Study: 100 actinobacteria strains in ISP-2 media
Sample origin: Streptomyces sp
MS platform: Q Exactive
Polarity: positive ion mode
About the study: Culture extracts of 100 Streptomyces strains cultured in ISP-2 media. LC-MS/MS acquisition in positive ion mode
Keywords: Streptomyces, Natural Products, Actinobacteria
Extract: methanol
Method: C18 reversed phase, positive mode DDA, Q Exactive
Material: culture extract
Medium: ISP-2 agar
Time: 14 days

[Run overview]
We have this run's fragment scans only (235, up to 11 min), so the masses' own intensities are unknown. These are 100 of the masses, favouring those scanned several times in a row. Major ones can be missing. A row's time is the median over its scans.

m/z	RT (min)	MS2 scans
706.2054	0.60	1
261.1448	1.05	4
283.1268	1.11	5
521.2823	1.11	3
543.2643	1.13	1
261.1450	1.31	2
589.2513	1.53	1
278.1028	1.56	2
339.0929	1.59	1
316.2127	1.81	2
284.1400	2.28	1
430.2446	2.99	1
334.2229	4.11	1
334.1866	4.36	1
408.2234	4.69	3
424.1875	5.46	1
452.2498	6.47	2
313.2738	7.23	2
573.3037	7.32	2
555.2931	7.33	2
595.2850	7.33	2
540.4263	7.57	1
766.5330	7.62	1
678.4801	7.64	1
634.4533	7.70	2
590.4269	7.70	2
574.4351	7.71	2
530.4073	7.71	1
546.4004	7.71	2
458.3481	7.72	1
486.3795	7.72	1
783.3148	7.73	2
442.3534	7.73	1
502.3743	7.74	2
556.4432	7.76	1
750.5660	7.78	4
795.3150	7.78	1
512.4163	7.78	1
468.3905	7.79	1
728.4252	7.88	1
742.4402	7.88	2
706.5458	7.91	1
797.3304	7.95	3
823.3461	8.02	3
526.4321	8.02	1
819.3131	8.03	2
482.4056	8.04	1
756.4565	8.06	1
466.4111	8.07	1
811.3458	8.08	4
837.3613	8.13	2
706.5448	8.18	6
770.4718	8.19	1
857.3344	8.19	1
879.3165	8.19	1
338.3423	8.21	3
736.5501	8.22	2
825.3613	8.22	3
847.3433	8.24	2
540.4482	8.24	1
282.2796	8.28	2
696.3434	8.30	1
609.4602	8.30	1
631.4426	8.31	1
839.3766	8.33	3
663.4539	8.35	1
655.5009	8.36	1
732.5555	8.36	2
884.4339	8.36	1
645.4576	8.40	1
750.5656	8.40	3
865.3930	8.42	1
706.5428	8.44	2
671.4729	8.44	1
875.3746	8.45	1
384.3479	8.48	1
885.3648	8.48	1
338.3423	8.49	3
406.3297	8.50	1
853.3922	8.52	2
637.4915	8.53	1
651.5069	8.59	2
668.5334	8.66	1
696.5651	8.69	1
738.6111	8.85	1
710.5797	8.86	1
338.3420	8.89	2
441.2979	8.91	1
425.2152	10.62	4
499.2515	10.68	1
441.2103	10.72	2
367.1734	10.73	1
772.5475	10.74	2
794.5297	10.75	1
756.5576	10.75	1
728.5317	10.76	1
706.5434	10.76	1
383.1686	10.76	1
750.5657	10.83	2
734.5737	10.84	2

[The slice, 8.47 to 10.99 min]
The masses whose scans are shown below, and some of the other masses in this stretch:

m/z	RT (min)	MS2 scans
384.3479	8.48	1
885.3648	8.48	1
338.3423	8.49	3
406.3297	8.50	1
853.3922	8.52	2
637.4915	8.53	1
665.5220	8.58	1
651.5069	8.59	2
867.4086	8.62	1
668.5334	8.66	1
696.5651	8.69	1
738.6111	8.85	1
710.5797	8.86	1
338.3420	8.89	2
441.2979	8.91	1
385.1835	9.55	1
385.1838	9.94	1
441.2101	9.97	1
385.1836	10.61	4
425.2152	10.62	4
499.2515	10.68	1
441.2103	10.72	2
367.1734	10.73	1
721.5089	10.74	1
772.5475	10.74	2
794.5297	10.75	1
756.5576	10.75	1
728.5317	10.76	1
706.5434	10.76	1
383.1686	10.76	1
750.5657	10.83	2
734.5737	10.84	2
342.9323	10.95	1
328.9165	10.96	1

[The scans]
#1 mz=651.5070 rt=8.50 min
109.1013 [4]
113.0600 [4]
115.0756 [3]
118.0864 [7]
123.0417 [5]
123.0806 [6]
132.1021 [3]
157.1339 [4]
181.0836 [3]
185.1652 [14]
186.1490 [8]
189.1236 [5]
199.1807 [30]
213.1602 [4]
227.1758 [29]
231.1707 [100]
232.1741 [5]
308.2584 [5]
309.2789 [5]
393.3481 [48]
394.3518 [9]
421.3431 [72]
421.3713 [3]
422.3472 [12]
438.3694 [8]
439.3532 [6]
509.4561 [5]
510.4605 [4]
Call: Ion formula probably C36H67N4O6+. (p = 0.64).
Annotated peaks: m/z 439.3532 C25H47N2O4+ | m/z 438.3694 C25H48N3O3+ | m/z 421.3431 C25H45N2O3+ | m/z 393.3481 C24H45N2O2+ | m/z 309.2789 C20H37O2+ | m/z 308.2584 C19H34NO2+ | m/z 231.1707 C11H23N2O3+ | m/z 227.1758 C12H23N2O2+ | m/z 199.1807 C11H23N2O+ | m/z 189.1236 C8H17N2O3+ | m/z 186.1490 C10H20NO2+ | m/z 185.1652 C10H21N2O+ | m/z 123.0806 C8H11O+ | m/z 118.0864 C5H12NO2+ | m/z 109.1013 C8H13+

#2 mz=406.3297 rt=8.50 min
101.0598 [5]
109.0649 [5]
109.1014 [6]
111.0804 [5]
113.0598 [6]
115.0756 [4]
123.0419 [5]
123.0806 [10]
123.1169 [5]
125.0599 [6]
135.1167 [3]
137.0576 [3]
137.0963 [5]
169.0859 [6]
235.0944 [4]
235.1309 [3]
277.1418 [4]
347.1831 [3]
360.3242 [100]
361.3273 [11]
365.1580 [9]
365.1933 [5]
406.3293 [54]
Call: Ion C23H45NNaO3+, likely [M+Na]+ of C23H45NO3; structure open. This ion alone may not settle the call. (p = 0.87).
Annotated peaks: m/z 406.3293 C23H45NNaO3+ precursor | m/z 360.3242 C22H43NNaO+ (loss of CH2O2) | m/z 169.0859 C9H13O3+ | m/z 137.0963 C9H13O+ | m/z 125.0599 C7H9O2+ | m/z 123.1169 C9H15+ | m/z 123.0806 C8H11O+ | m/z 115.0756 C6H11O2+ | m/z 113.0598 C6H9O2+ | m/z 111.0804 C7H11O+ | m/z 109.1014 C8H13+ | m/z 109.0649 C7H9O+ | m/z 101.0598 C5H9O2+

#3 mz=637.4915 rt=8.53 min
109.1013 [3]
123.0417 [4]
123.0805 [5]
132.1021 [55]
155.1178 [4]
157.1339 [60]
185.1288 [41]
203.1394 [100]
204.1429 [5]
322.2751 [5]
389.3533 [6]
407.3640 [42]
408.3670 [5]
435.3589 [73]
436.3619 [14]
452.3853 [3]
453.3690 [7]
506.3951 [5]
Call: Ion formula probably C35H65N4O6+. (p = 0.66).
Annotated peaks: m/z 506.3951 C29H52N3O4+ | m/z 453.3690 C26H49N2O4+ | m/z 435.3589 C26H47N2O3+ | m/z 407.3640 C25H47N2O2+ | m/z 389.3533 C25H45N2O+ | m/z 322.2751 C20H36NO2+ | m/z 203.1394 C9H19N2O3+ | m/z 185.1288 C9H17N2O2+ | m/z 157.1339 C8H17N2O+ | m/z 155.1178 C8H15N2O+ | m/z 132.1021 C6H14NO2+ | m/z 123.0805 C8H11O+

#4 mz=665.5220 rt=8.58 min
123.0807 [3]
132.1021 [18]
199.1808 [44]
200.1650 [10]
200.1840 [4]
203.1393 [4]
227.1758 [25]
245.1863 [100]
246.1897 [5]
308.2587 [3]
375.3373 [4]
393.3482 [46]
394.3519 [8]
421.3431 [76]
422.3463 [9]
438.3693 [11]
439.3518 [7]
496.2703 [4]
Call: Ion C37H69N4O6+, likely [M+H]+ of C37H68N4O6; structure open. (p = 0.80).
Annotated peaks: m/z 439.3518 C25H47N2O4+ | m/z 438.3693 C25H48N3O3+ | m/z 421.3431 C25H45N2O3+ | m/z 393.3482 C24H45N2O2+ | m/z 375.3373 C24H43N2O+ | m/z 245.1863 C12H25N2O3+ | m/z 227.1758 C12H23N2O2+ | m/z 203.1393 C9H19N2O3+ | m/z 200.1650 C11H22NO2+ | m/z 199.1808 C11H23N2O+ | m/z 132.1021 C6H14NO2+

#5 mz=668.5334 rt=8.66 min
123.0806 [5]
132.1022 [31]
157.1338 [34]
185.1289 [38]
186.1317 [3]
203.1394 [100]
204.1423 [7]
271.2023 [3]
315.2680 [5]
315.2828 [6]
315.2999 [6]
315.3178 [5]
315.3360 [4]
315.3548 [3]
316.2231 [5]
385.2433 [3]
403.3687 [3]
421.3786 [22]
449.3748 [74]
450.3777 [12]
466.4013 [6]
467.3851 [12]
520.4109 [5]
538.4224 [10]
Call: Small ions: 157.1338 C8H17N2O+, 132.1022 C6H14NO2+, 123.0806 C8H11O+. No formula scored well. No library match.

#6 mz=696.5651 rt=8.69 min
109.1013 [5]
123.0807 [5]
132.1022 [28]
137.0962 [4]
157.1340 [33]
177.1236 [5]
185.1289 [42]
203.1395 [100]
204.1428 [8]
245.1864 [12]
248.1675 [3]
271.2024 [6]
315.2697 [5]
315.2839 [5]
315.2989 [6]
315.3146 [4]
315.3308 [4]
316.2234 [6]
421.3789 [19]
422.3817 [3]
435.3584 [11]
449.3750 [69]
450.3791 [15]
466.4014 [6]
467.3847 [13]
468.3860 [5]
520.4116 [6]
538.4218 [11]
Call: Small ions: 157.1340 C8H17N2O+, 132.1022 C6H14NO2+, 109.1013 C8H13+. No formula scored well. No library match.

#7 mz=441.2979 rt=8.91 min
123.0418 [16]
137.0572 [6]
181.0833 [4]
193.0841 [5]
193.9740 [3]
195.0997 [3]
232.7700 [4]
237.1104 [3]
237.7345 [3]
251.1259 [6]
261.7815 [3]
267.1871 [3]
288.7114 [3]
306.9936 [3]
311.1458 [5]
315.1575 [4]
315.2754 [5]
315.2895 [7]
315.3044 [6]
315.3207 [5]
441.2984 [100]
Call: Composition C26H42NaO4+; not identified further. This scan alone may not settle the call. (p = 0.90).
Annotated peaks: m/z 441.2984 C26H42NaO4+ precursor | m/z 315.3044 C23H39+ | m/z 315.2895 C19H39O3+ | m/z 315.1575 C17H24NaO4+ | m/z 251.1259 C12H20NaO4+ | m/z 237.1104 C11H18NaO4+ | m/z 195.0997 C9H16NaO3+ | m/z 193.0841 C9H14NaO3+ | m/z 181.0833 C8H14NaO3+ | m/z 137.0572 C6H10NaO2+
Ranked candidates for C26H42O4 [M+Na]+: Diisononyl phthalate, CC(C)CCCCCCOC(=O)c1ccccc1C(=O)OCCCCCCC(C)C (29%) | none of these (71%)

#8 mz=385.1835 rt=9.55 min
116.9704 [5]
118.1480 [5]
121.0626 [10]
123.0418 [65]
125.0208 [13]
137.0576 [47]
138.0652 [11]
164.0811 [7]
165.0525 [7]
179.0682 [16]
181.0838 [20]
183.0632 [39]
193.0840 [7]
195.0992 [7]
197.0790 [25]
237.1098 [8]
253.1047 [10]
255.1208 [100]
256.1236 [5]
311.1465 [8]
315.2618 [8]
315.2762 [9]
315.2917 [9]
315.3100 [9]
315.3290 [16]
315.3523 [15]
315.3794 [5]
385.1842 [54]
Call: Ion formula probably C17H30NaO8+. (p = 0.60).
Annotated peaks: m/z 385.1842 C17H30NaO8+ precursor | m/z 311.1465 C14H24NaO6+ (loss of C3H6O2) | m/z 255.1208 C11H20NaO5+ | m/z 253.1047 C11H18NaO5+ | m/z 237.1098 C11H18NaO4+ | m/z 197.0790 C8H14NaO4+ | m/z 195.0992 C9H16NaO3+ | m/z 193.0840 C9H14NaO3+ | m/z 183.0632 C7H12NaO4+ | m/z 181.0838 C8H14NaO3+ | m/z 179.0682 C8H12NaO3+ | m/z 165.0525 C7H10NaO3+ | m/z 137.0576 C6H10NaO2+ | m/z 125.0208 C4H6NaO3+ | m/z 121.0626 C6H10NaO+

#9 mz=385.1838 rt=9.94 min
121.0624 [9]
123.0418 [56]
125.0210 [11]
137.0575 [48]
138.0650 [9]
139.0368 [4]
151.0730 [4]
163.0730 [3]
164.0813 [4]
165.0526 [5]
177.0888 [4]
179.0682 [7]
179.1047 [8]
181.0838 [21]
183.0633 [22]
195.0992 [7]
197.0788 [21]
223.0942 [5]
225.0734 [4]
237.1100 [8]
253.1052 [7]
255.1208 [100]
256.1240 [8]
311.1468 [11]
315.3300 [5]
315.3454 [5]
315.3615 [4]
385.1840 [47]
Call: Ion formula probably C17H30NaO8+. (p = 0.60).
Annotated peaks: m/z 385.1840 C17H30NaO8+ precursor | m/z 311.1468 C14H24NaO6+ (loss of C3H6O2) | m/z 255.1208 C11H20NaO5+ | m/z 253.1052 C11H18NaO5+ | m/z 237.1100 C11H18NaO4+ | m/z 223.0942 C10H16NaO4+ | m/z 197.0788 C8H14NaO4+ | m/z 195.0992 C9H16NaO3+ | m/z 183.0633 C7H12NaO4+ | m/z 181.0838 C8H14NaO3+ | m/z 179.1047 C9H16NaO2+ | m/z 179.0682 C8H12NaO3+ | m/z 165.0526 C7H10NaO3+ | m/z 137.0575 C6H10NaO2+ | m/z 125.0210 C4H6NaO3+ | m/z 121.0624 C6H10NaO+

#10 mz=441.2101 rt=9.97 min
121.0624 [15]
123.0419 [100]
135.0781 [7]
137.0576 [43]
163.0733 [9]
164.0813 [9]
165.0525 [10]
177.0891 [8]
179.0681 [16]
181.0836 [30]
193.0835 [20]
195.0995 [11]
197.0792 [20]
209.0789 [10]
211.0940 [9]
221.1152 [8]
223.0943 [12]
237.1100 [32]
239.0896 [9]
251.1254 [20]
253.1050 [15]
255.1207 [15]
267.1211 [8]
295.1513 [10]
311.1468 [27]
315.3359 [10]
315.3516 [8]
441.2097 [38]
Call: Ion C20H34NaO9+, likely [M+Na]+ of C20H34O9; structure open. (p = 0.85).
Annotated peaks: m/z 441.2097 C20H34NaO9+ precursor | m/z 311.1468 C14H24NaO6+ | m/z 295.1513 C14H24NaO5+ | m/z 267.1211 C12H20NaO5+ | m/z 255.1207 C11H20NaO5+ | m/z 253.1050 C11H18NaO5+ | m/z 251.1254 C12H20NaO4+ | m/z 239.0896 C10H16NaO5+ | m/z 237.1100 C11H18NaO4+ | m/z 223.0943 C10H16NaO4+ | m/z 221.1152 C11H18NaO3+ | m/z 211.0940 C9H16NaO4+ | m/z 209.0789 C9H14NaO4+ | m/z 197.0792 C8H14NaO4+ | m/z 195.0995 C9H16NaO3+ | m/z 193.0835 C9H14NaO3+ | m/z 181.0836 C8H14NaO3+ | m/z 179.0681 C8H12NaO3+ | m/z 177.0891 C9H14NaO2+ | m/z 165.0525 C7H10NaO3+ | m/z 163.0733 C8H12NaO2+ | m/z 137.0576 C6H10NaO2+ | m/z 135.0781 C7H12NaO+ | m/z 121.0624 C6H10NaO+

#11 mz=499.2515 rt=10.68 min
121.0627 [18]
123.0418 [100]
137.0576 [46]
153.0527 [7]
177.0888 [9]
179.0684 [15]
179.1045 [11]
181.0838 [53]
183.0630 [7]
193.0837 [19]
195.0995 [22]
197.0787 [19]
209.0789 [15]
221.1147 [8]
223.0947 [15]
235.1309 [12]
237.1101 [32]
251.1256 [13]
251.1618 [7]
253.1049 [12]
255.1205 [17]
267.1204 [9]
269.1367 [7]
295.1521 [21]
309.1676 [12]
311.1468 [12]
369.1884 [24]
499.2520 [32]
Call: Ion formula probably C23H40NaO10+. This scan alone may not settle the call. (p = 0.73).
Annotated peaks: m/z 499.2520 C23H40NaO10+ precursor | m/z 369.1884 C17H30NaO7+ | m/z 311.1468 C14H24NaO6+ | m/z 309.1676 C15H26NaO5+ | m/z 295.1521 C14H24NaO5+ | m/z 269.1367 C12H22NaO5+ | m/z 267.1204 C12H20NaO5+ | m/z 255.1205 C11H20NaO5+ | m/z 253.1049 C11H18NaO5+ | m/z 251.1618 C13H24NaO3+ | m/z 251.1256 C12H20NaO4+ | m/z 237.1101 C11H18NaO4+ | m/z 235.1309 C12H20NaO3+ | m/z 223.0947 C10H16NaO4+ | m/z 221.1147 C11H18NaO3+ | m/z 209.0789 C9H14NaO4+ | m/z 197.0787 C8H14NaO4+ | m/z 195.0995 C9H16NaO3+ | m/z 193.0837 C9H14NaO3+ | m/z 183.0630 C7H12NaO4+ | m/z 181.0838 C8H14NaO3+ | m/z 179.1045 C9H16NaO2+ | m/z 179.0684 C8H12NaO3+ | m/z 177.0888 C9H14NaO2+ | m/z 153.0527 C6H10NaO3+ | m/z 137.0576 C6H10NaO2+ | m/z 121.0627 C6H10NaO+

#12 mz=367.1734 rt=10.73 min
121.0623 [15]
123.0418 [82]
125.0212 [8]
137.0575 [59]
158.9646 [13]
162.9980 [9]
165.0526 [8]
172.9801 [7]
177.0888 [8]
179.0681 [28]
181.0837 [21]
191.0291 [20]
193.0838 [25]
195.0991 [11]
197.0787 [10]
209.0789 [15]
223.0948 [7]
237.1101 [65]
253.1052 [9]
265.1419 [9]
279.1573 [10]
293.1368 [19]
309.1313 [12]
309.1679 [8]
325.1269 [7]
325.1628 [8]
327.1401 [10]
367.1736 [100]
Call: Ion C17H28NaO7+, likely [M+Na]+ of C17H28O7; structure open. (p = 0.83).
Annotated peaks: m/z 367.1736 C17H28NaO7+ precursor | m/z 327.1401 C14H24NaO7+ (loss of C3H4) | m/z 325.1628 C15H26NaO6+ (loss of C2H2O) | m/z 325.1269 C14H22NaO7+ (loss of C3H6) | m/z 309.1679 C15H26NaO5+ (loss of C2H2O2) | m/z 309.1313 C14H22NaO6+ (loss of C3H6O) | m/z 279.1573 C14H24NaO4+ (loss of C3H4O3) | m/z 265.1419 C13H22NaO4+ | m/z 253.1052 C11H18NaO5+ | m/z 237.1101 C11H18NaO4+ | m/z 223.0948 C10H16NaO4+ | m/z 209.0789 C9H14NaO4+ | m/z 197.0787 C8H14NaO4+ | m/z 195.0991 C9H16NaO3+ | m/z 193.0838 C9H14NaO3+ | m/z 181.0837 C8H14NaO3+ | m/z 179.0681 C8H12NaO3+ | m/z 177.0888 C9H14NaO2+ | m/z 165.0526 C7H10NaO3+ | m/z 137.0575 C6H10NaO2+ | m/z 125.0212 C4H6NaO3+ | m/z 121.0623 C6H10NaO+

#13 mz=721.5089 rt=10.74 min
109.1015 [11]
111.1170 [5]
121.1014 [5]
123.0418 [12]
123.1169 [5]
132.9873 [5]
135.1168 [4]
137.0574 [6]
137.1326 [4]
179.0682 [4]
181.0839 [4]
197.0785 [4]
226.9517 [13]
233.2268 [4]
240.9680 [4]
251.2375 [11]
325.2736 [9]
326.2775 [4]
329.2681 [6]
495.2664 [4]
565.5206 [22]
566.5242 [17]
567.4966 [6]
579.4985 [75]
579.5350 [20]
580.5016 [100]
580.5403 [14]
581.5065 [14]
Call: Small ions: 123.1169 C9H15+, 111.1170 C8H15+, 109.1015 C8H13+. No formula scored well. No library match.

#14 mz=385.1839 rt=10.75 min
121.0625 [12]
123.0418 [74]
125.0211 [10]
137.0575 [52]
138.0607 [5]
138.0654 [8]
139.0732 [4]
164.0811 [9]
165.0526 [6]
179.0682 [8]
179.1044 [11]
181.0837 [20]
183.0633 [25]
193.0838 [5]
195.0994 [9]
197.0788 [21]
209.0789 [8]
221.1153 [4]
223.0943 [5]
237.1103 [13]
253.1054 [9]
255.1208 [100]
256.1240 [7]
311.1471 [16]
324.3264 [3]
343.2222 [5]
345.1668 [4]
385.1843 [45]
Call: Ion formula probably C17H30NaO8+. (p = 0.60).
Annotated peaks: m/z 385.1843 C17H30NaO8+ precursor | m/z 311.1471 C14H24NaO6+ (loss of C3H6O2) | m/z 255.1208 C11H20NaO5+ | m/z 253.1054 C11H18NaO5+ | m/z 237.1103 C11H18NaO4+ | m/z 223.0943 C10H16NaO4+ | m/z 209.0789 C9H14NaO4+ | m/z 197.0788 C8H14NaO4+ | m/z 195.0994 C9H16NaO3+ | m/z 193.0838 C9H14NaO3+ | m/z 183.0633 C7H12NaO4+ | m/z 181.0837 C8H14NaO3+ | m/z 179.1044 C9H16NaO2+ | m/z 179.0682 C8H12NaO3+ | m/z 165.0526 C7H10NaO3+ | m/z 139.0732 C6H12NaO2+ | m/z 137.0575 C6H10NaO2+ | m/z 125.0211 C4H6NaO3+ | m/z 121.0625 C6H10NaO+

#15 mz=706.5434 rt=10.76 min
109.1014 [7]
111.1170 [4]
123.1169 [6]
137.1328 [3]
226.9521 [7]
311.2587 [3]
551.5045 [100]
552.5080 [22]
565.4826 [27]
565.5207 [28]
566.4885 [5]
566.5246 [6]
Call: Small ions: 123.1169 C9H15+, 109.1014 C8H13+. No formula scored well. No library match.

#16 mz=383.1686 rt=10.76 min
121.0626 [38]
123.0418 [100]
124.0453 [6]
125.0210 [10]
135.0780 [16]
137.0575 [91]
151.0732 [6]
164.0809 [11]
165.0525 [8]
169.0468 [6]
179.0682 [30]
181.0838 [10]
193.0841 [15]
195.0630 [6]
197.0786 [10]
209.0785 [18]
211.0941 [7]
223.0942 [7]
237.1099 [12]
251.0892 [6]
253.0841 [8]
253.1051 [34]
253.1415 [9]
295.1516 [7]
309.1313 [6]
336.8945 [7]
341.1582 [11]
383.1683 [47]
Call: Ion C17H28NaO8+, likely [M+Na]+ of C17H28O8; structure open. (p = 0.81).
Annotated peaks: m/z 383.1683 C17H28NaO8+ precursor | m/z 341.1582 C15H26NaO7+ (loss of C2H2O) | m/z 309.1313 C14H22NaO6+ (loss of C3H6O2) | m/z 295.1516 C14H24NaO5+ (loss of C3H4O3) | m/z 253.1415 C12H22NaO4+ | m/z 253.1051 C11H18NaO5+ | m/z 251.0892 C11H16NaO5+ | m/z 237.1099 C11H18NaO4+ | m/z 223.0942 C10H16NaO4+ | m/z 211.0941 C9H16NaO4+ | m/z 209.0785 C9H14NaO4+ | m/z 197.0786 C8H14NaO4+ | m/z 195.0630 C8H12NaO4+ | m/z 193.0841 C9H14NaO3+ | m/z 181.0838 C8H14NaO3+ | m/z 179.0682 C8H12NaO3+ | m/z 169.0468 C6H10NaO4+ | m/z 165.0525 C7H10NaO3+ | m/z 151.0732 C7H12NaO2+ | m/z 137.0575 C6H10NaO2+ | m/z 135.0780 C7H12NaO+ | m/z 125.0210 C4H6NaO3+ | m/z 121.0626 C6H10NaO+

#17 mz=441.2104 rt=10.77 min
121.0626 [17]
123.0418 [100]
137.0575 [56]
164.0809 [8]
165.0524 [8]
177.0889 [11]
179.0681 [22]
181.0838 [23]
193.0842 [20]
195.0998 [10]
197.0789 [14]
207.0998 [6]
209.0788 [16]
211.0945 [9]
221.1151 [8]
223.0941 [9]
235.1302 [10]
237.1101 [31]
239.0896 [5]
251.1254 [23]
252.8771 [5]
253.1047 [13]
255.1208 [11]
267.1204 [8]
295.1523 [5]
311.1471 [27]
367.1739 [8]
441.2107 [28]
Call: Ion C20H34NaO9+, likely [M+Na]+ of C20H34O9; structure open. (p = 0.85).
Annotated peaks: m/z 441.2107 C20H34NaO9+ precursor | m/z 311.1471 C14H24NaO6+ | m/z 295.1523 C14H24NaO5+ | m/z 267.1204 C12H20NaO5+ | m/z 255.1208 C11H20NaO5+ | m/z 253.1047 C11H18NaO5+ | m/z 251.1254 C12H20NaO4+ | m/z 239.0896 C10H16NaO5+ | m/z 237.1101 C11H18NaO4+ | m/z 235.1302 C12H20NaO3+ | m/z 223.0941 C10H16NaO4+ | m/z 221.1151 C11H18NaO3+ | m/z 211.0945 C9H16NaO4+ | m/z 209.0788 C9H14NaO4+ | m/z 207.0998 C10H16NaO3+ | m/z 197.0789 C8H14NaO4+ | m/z 195.0998 C9H16NaO3+ | m/z 193.0842 C9H14NaO3+ | m/z 181.0838 C8H14NaO3+ | m/z 179.0681 C8H12NaO3+ | m/z 177.0889 C9H14NaO2+ | m/z 165.0524 C7H10NaO3+ | m/z 137.0575 C6H10NaO2+ | m/z 121.0626 C6H10NaO+

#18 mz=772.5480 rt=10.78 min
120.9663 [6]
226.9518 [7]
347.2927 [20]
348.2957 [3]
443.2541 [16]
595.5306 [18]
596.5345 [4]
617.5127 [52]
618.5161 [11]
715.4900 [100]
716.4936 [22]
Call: Ion formula probably C40H80NNaO9P+. (p = 0.53).
Annotated peaks: m/z 715.4900 C37H73NaO9P+ (loss of C3H7N) | m/z 443.2541 C21H41NaO6P+

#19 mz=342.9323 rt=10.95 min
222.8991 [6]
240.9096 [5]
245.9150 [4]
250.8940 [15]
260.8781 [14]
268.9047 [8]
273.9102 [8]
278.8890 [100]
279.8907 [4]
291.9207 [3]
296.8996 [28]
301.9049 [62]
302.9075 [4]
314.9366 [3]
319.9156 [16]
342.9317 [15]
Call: Likely inorganic or metal-containing ion. (p = 0.80)

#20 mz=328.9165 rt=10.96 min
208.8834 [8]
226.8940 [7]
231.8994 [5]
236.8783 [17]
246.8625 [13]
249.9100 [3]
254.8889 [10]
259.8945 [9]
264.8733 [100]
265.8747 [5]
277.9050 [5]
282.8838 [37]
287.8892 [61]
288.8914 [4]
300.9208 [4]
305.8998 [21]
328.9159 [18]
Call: Likely inorganic or metal-containing ion. (p = 0.80)

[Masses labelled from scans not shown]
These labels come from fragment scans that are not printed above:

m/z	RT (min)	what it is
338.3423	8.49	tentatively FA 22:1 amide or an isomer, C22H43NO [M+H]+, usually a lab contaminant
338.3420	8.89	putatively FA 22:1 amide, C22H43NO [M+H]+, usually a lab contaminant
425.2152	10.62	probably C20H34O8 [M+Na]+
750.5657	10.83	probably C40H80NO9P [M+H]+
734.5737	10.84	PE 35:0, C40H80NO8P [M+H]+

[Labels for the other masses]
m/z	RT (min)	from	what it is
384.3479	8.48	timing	probably [M+H]+ of the molecule that gives 406.3297 (C23H45NO3)
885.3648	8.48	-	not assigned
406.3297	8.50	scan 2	probably C23H45NO3 [M+Na]+
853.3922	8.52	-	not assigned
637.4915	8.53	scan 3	tentatively C35H65N4O6+
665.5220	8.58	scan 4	probably C37H68N4O6 [M+H]+
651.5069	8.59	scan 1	tentatively C36H67N4O6+
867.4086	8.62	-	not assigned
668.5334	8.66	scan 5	not assigned
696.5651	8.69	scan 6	not assigned
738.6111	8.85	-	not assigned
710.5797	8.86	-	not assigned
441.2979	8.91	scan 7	probably C26H42NaO4+
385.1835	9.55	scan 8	tentatively C17H30NaO8+
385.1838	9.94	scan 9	tentatively C17H30NaO8+
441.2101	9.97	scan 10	probably C20H34O9 [M+Na]+
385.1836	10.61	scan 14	tentatively C17H30NaO8+
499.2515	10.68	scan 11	tentatively C23H40NaO10+
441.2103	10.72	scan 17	probably C20H34O9 [M+Na]+
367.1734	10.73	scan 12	probably C17H28O7 [M+Na]+
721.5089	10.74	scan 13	not assigned
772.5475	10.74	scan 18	tentatively C40H80NNaO9P+
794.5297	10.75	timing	probably [M+2Na-H]+ of the molecule that gives 750.5657 (C40H80NO9P)
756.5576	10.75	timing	probably [M+Na]+ of the molecule that gives 734.5737 (PE 35:0)
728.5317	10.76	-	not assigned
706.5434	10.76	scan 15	not assigned
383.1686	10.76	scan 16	probably C17H28O8 [M+Na]+
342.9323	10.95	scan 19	probably an inorganic or metal-containing ion
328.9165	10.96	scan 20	probably an inorganic or metal-containing ion

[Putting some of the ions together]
- At 8.50 min, 2 masses probably come from one molecule, C23H45NO3: 406.3297 [M+Na]+ and 384.3479 [M+H]+.
- At 10.83 min, 2 masses probably come from one molecule, C40H80NO9P: 750.5657 [M+H]+ and 794.5297 [M+2Na-H]+.
- At 10.84 min, 2 masses probably come from one molecule, PE 35:0 (C40H80NO8P): 734.5737 [M+H]+ and 756.5576 [M+Na]+.